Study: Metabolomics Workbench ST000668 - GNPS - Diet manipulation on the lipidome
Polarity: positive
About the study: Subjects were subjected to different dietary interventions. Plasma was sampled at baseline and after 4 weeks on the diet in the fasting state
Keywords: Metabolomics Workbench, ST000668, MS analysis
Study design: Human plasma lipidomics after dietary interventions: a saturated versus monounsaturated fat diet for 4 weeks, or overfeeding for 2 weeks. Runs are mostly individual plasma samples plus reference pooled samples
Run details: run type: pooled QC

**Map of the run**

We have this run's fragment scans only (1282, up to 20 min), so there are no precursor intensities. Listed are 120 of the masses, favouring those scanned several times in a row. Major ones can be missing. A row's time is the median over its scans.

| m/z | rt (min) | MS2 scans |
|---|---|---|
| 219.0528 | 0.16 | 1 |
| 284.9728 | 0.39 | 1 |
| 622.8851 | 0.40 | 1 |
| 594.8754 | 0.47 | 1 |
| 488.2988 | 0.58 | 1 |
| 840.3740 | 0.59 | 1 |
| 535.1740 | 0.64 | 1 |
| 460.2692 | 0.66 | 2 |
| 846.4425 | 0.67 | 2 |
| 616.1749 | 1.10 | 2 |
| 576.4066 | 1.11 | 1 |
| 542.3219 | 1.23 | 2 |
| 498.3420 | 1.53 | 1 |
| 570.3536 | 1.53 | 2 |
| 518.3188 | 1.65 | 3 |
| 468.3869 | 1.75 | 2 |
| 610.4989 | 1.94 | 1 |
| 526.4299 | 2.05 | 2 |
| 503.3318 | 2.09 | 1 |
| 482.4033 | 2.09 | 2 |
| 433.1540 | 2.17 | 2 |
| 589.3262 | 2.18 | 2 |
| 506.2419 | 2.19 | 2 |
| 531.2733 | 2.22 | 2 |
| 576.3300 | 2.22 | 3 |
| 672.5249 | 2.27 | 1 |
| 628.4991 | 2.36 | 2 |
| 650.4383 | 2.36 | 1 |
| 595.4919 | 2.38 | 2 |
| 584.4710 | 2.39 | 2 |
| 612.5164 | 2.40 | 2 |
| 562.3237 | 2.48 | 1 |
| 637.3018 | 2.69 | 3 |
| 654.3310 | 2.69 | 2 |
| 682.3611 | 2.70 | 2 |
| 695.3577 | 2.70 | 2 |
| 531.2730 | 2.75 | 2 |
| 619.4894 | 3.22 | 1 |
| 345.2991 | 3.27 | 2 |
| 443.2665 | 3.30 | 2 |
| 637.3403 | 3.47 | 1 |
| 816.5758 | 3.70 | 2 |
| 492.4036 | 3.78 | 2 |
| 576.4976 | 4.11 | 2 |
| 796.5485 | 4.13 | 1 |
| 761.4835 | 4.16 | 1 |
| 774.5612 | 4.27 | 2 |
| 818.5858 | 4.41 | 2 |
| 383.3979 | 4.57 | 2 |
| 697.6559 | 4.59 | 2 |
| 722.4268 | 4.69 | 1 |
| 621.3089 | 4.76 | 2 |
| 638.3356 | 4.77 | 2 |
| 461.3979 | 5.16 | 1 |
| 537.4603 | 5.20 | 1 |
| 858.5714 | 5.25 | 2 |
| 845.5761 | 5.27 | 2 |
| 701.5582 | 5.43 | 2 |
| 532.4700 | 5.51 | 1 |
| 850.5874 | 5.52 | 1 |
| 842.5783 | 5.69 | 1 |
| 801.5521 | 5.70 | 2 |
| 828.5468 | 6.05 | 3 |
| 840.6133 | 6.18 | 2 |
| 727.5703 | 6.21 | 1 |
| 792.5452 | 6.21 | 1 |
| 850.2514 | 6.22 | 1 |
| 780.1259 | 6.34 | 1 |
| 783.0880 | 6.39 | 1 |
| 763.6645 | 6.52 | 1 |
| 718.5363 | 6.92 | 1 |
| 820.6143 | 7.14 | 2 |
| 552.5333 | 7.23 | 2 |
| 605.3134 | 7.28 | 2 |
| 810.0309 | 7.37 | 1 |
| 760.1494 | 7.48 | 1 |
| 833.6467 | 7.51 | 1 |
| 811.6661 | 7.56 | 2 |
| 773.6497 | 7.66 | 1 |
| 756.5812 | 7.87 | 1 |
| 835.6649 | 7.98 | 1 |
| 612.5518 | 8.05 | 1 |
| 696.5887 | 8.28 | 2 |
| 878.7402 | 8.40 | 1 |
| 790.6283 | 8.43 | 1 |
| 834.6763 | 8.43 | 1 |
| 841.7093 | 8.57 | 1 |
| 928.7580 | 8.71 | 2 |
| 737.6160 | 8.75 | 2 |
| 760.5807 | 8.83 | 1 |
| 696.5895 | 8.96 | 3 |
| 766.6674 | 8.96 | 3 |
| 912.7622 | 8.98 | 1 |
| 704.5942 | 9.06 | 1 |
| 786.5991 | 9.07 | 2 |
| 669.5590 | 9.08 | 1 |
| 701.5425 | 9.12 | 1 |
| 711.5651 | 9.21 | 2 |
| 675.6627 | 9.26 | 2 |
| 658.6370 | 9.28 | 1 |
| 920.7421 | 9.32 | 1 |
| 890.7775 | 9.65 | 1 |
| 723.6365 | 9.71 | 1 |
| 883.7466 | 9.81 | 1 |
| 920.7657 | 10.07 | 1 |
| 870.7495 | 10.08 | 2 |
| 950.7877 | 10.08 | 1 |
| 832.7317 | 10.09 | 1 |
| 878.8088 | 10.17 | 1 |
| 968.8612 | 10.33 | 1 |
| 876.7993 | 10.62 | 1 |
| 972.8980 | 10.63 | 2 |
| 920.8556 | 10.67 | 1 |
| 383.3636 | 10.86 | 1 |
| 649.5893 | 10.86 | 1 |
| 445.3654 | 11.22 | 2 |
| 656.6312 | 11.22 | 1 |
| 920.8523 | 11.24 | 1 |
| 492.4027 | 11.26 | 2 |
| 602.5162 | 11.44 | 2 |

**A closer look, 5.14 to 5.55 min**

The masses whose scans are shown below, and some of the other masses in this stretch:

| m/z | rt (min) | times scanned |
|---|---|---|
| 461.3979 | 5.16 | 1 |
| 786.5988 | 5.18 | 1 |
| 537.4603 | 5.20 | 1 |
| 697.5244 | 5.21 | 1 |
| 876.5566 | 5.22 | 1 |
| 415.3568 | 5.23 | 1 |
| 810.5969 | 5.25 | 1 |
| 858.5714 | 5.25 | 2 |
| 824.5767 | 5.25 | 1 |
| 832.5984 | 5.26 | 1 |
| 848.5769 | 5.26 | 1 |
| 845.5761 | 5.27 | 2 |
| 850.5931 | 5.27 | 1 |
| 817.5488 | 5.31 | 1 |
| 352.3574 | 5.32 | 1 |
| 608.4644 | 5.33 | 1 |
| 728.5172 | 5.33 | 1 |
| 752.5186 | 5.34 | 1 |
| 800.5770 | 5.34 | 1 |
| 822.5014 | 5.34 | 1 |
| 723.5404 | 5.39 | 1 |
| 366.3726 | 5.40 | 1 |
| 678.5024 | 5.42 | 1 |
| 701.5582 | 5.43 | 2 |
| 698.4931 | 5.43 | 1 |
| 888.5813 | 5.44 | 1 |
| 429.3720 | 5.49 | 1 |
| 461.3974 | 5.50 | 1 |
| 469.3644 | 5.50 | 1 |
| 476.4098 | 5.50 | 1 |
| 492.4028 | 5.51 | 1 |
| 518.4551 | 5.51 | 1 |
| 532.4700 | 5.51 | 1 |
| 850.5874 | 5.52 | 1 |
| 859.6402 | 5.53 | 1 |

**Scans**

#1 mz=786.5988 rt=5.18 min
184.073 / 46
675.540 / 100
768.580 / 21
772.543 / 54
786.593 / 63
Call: Best ion formula, uncertain: C44H85NO8P+.

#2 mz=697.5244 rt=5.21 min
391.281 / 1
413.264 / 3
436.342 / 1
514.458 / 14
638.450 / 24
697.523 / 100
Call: Lipid SM 32:1;O2 (C37H75N2O6P, [M+Na]+); chains and positions are not fixed. Estimated probability 0.94.
Peak assignments: m/z 697.523 precursor; m/z 638.450 C34H66NNaO6P+ (loss of C3H9N)

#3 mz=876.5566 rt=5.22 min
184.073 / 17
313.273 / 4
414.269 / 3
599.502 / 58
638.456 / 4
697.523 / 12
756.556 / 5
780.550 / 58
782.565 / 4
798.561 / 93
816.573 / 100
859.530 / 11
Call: Best ion formula, uncertain: C45H83NO13P+. Estimated probability 0.71.
Peak assignments: m/z 859.530 C45H80O13P+ (loss of NH3); m/z 798.561 C44H81NO9P+ (loss of CH2O4); m/z 697.523 C40H73O9+; m/z 599.502 C39H67O4+; m/z 184.073 C5H15NO4P+

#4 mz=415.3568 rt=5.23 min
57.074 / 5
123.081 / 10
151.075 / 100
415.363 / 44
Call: Best ion formula, uncertain: C28H47O2+. Estimated probability 0.68.
Structure candidates for C28H46O2 [M+H]+, most likely first: CC(C)=CCCC(C)CCCC(C)CCCC1(C)CCc2cc(O)c(C)c(C)c2O1: 0.35; CC(=CCCC(C)CCCC1(C)CCc2cc(O)c(C)c(C)c2O1)CCCC(C)C: 0.11; CC(C)=CCCC(C)CCCC(C)CCCC1(C)CCc2c(C)c(O)cc(C)c2O1: 0.05; CC(=CCCC1(C)CCc2cc(O)c(C)c(C)c2O1)CCCC(C)CCCC(C)C: 0.04; CC(=CCCC(C)CCCC1(C)CCc2c(C)c(O)cc(C)c2O1)CCCC(C)C: 0.04; other: 0.41
Peak assignments: m/z 151.075 C9H11O2+; m/z 123.081 C8H11O+

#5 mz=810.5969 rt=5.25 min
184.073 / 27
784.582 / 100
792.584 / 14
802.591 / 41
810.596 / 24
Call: Likely formula C46H84NO8P ([M+H]+, ion C46H85NO8P+). Estimated probability 0.95.
Peak assignments: m/z 810.596 precursor; m/z 792.584 C46H83NO7P+ (loss of H2O); m/z 784.582 C44H83NO8P+ (loss of C2H2); m/z 184.073 C5H15NO4P+

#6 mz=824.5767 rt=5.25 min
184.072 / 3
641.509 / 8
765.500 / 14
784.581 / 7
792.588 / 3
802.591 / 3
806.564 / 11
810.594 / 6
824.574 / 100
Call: Tentatively the lipid PC 38:5;O (C46H82NO9P, [M+H]+). Another ion of the same compound would help confirm this. Estimated probability 0.59.
Peak assignments: m/z 824.574 precursor; m/z 806.564 C46H81NO8P+ (loss of H2O); m/z 765.500 C43H74O9P+ (loss of C3H9N); m/z 184.072 C5H15NO4P+

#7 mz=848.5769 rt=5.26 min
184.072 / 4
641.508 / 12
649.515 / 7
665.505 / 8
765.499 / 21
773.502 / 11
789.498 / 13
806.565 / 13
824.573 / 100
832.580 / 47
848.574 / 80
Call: Best ion formula, uncertain: C46H84NNaO9P+.

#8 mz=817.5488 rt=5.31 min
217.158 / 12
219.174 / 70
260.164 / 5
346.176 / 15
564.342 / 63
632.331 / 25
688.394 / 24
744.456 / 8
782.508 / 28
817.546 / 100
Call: Likely formula C48H69N3O7 ([M+NH4]+, ion C48H73N4O7+). Estimated probability 0.74. Class: Benzene and substituted derivatives.
Structure candidates for C48H69N3O7 [M+NH4]+, most likely first: CC(C)(C)c1cc(Cn2c(=O)n(Cc3cc(C(C)(C)C)c(O)c(C(C)(C)C)c3)c(=O)n(C(O)c3cc(C(C)(C)C)c(O)c(C(C)(C)C)c3)c2=O)cc(C(C)(C)C)c1O (in silico): 0.12; CC(C)(C)c1cc(Cn2c(=O)n(Cc3cc(C(C)(C)C)c(O)c(C(C)(C)C)c3)c(=O)n(Cc3cc(C(C)(C)C)c(O)c(C(C)(C)CO)c3)c2=O)cc(C(C)(C)C)c1O (in silico): 0.04; other: 0.84
Peak assignments: m/z 817.546 precursor; m/z 782.508 C48H68N3O6+ (loss of H2O + NH3); m/z 744.456 C44H62N3O7+ (loss of C4H11N); m/z 688.394 C40H54N3O7+; m/z 632.331 C36H46N3O7+; m/z 564.342 C33H46N3O5+; m/z 346.176 C18H24N3O4+; m/z 260.164 C16H22NO2+; m/z 219.174 C15H23O+; m/z 217.158 C15H21O+

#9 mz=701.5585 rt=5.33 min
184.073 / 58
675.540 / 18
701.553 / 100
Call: Fragments are those of a sphingomyelin. Mass fits SM 34:2;O2, C39H77N2O6P, as [M+H]+. Only the total of carbons and double bonds is known.
Peak assignments: m/z 701.553 precursor; m/z 675.540 C37H76N2O6P+ (loss of C2H2); m/z 184.073 C5H15NO4P+

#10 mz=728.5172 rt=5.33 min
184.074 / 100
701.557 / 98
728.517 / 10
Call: [M+H]+ of PC 32:3, C40H74NO8P (rule-based lipid annotation). Only the total of carbons and double bonds is known.
Peak assignments: m/z 728.517 precursor; m/z 184.074 C5H15NO4P+

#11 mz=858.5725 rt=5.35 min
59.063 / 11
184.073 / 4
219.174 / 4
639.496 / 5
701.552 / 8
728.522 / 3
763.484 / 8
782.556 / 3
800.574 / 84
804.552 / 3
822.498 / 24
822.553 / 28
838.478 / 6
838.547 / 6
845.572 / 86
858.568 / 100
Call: Best ion formula, uncertain: C50H76N5O7+. Another ion of the same compound would help confirm this. Estimated probability 0.70.
Peak assignments: m/z 858.568 precursor; m/z 822.553 C50H72N5O5+ (loss of 2 H2O); m/z 800.574 C48H74N5O5+ (loss of C2H2O2); m/z 763.484 C47H63N4O5+; m/z 219.174 C15H23O+

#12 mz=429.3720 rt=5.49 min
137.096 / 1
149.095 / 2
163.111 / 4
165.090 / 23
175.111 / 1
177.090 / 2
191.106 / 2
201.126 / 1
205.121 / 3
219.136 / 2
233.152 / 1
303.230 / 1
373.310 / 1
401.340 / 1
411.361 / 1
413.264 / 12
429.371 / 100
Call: The ion is C29H49O2+. Possibly formed in the source. Estimated probability 0.99.
Peak assignments: m/z 429.371 precursor; m/z 411.361 C29H47O+ (loss of H2O); m/z 401.340 C27H45O2+ (loss of C2H4); m/z 303.230 C20H31O2+; m/z 233.152 C15H21O2+; m/z 219.136 C14H19O2+; m/z 205.121 C13H17O2+; m/z 201.126 C14H17O+; m/z 191.106 C12H15O2+; m/z 177.090 C11H13O2+; m/z 175.111 C12H15O+; m/z 165.090 C10H13O2+; m/z 163.111 C11H15O+; m/z 149.095 C10H13O+

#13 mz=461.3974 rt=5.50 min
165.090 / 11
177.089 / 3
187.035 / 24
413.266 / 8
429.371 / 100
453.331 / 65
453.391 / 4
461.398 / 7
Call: Likely formula C30H52O3 ([M+H]+, ion C30H53O3+). Estimated probability 0.91.
Structure candidates for C30H52O3 [M+H]+, most likely first: COCc1c(C)c2c(c(C)c1O)CCC(C)(CCCC(C)CCCC(C)CCCC(C)C)O2: 0.08; COC(C)(CCCC(C)CCCC(C)CCCC(C)C)CCC1=C(C)C(=O)C(C)=C(C)C1=O: 0.07; COCc1c(C)c(C)c(O)c2c1OC(C)(CCCC(C)CCCC(C)CCCC(C)C)CC2: 0.06; COC1Cc2c(C)c(O)c(C)c(C)c2OC1(C)CCCC(C)CCCC(C)CCCC(C)C: 0.06; other: 0.73
Peak assignments: m/z 461.398 precursor; m/z 429.371 C29H49O2+ (loss of CH4O); m/z 165.090 C10H13O2+

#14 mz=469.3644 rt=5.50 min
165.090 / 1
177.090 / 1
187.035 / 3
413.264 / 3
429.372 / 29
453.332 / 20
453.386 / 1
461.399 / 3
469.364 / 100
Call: Likely formula C29H50O3 ([M+Na]+, ion C29H50NaO3+). Estimated probability 0.94.
Structure candidates for C29H50O3 [M+Na]+, most likely first: Tocopherylquinone, CC1=C(C)C(=O)C(CCC(C)(O)CCCC(C)CCCC(C)CCCC(C)C)=C(C)C1=O: 0.25; Cc1c(O)c(C)c2c(c1CO)OC(C)(CCCC(C)CCCC(C)CCCC(C)C)CC2: 0.24; Cc1c(O)cc(CCC(C)CCCC(C)CCCC(C)CCCC(C)C)c(C(=O)O)c1C: 0.07; Cc1c(C)c2c(c(C)c1O)CCC(C)(CCCC(C)CCCC(C)CCCC(C)(C)O)O2: 0.06; Cc1c(C)c2c(c(C)c1OO)CCC(C)(CCCC(C)CCCC(C)CCCC(C)C)O2: 0.06; other: 0.32
Peak assignments: m/z 469.364 precursor; m/z 453.332 C28H46NaO3+ (loss of CH4); m/z 187.035 C9H8NaO3+; m/z 165.090 C10H13O2+

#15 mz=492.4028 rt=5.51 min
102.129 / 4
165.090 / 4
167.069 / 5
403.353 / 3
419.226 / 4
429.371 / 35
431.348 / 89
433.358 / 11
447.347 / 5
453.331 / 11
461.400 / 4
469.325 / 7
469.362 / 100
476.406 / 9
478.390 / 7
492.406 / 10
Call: Best ion formula, uncertain: C30H54NO4+. A better scan would help confirm this. Estimated probability 0.69.
Structure candidates for C30H50O4 [M+NH4]+, most likely first: Diundecyl phthalate, CCCCCCCCCCCOC(=O)c1ccccc1C(=O)OCCCCCCCCCCC: 0.16; bis(9-methyldecyl) benzene-1,2-dicarboxylate, CC(C)CCCCCCCCOC(=O)c1ccccc1C(=O)OCCCCCCCCC(C)C: 0.03; other: 0.81
Peak assignments: m/z 492.406 precursor; m/z 478.390 C29H52NO4+ (loss of CH2); m/z 447.347 C28H47O4+ (loss of C2H7N); m/z 431.348 C28H47O3+ (loss of C2H7NO); m/z 429.371 C29H49O2+ (loss of CH5NO2); m/z 167.069 C9H11O3+; m/z 165.090 C10H13O2+

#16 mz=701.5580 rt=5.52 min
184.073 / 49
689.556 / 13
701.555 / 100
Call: sphingomyelin; SM 34:2;O2; C39H77N2O6P; [M+H]+.
Peak assignments: m/z 701.555 precursor; m/z 184.073 C5H15NO4P+

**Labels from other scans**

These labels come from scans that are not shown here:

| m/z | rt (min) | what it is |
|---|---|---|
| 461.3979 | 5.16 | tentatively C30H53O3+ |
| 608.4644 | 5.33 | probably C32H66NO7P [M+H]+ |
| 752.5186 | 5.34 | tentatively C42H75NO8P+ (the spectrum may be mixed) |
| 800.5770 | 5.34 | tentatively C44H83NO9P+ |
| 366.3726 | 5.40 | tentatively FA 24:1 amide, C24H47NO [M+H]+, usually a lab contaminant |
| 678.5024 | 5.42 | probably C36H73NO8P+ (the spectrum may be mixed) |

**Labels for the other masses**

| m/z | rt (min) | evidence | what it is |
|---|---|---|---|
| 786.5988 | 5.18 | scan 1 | tentatively C44H85NO8P+ |
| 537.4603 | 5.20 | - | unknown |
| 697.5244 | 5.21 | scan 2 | SM 32:1;O2, C37H75N2O6P [M+Na]+ |
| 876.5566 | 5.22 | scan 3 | tentatively C45H83NO13P+ |
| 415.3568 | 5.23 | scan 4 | tentatively C28H47O2+ |
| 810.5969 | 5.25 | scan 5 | probably C46H84NO8P [M+H]+ |
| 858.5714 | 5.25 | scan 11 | tentatively C50H76N5O7+ |
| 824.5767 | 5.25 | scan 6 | tentatively PC 38:5;O, C46H82NO9P [M+H]+ |
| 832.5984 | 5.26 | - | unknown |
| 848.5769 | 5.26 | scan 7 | tentatively C46H84NNaO9P+ |
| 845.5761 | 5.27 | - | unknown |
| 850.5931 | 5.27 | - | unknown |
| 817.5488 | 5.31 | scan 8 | probably C48H69N3O7 [M+NH4]+ |
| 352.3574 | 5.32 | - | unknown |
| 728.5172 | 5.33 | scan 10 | PC 32:3, C40H74NO8P [M+H]+ |
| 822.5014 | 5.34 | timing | probably [M+Na]+ of the molecule that gives 817.5488 (C48H69N3O7) |
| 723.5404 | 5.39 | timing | probably [M+Na]+ of the molecule that gives 701.5582 (SM 34:2;O2) |
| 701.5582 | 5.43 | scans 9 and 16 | SM 34:2;O2, C39H77N2O6P [M+H]+ |
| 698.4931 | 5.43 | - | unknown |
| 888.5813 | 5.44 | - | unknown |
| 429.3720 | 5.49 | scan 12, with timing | probably [M+H-H2O]+ of the molecule that gives 469.3644 (C29H50O3) |
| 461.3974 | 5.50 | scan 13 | probably C30H52O3 [M+H]+ |
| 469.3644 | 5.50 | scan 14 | probably C29H50O3 [M+Na]+ |
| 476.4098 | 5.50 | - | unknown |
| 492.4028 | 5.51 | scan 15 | tentatively C30H54NO4+ |
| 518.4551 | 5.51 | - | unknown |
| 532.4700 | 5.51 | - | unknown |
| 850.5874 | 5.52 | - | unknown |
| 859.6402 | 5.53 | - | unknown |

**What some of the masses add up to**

- At 5.31 min, 2 masses probably come from one molecule, C48H69N3O7: 817.5488 [M+NH4]+ and 822.5014 [M+Na]+.
- At 5.43 min, 2 masses probably come from one molecule, SM 34:2;O2 (C39H77N2O6P): 701.5582 [M+H]+ and 723.5404 [M+Na]+.
- At 5.50 min, 2 masses probably come from one molecule, C29H50O3: 469.3644 [M+Na]+ and 429.3720 [M+H-H2O]+.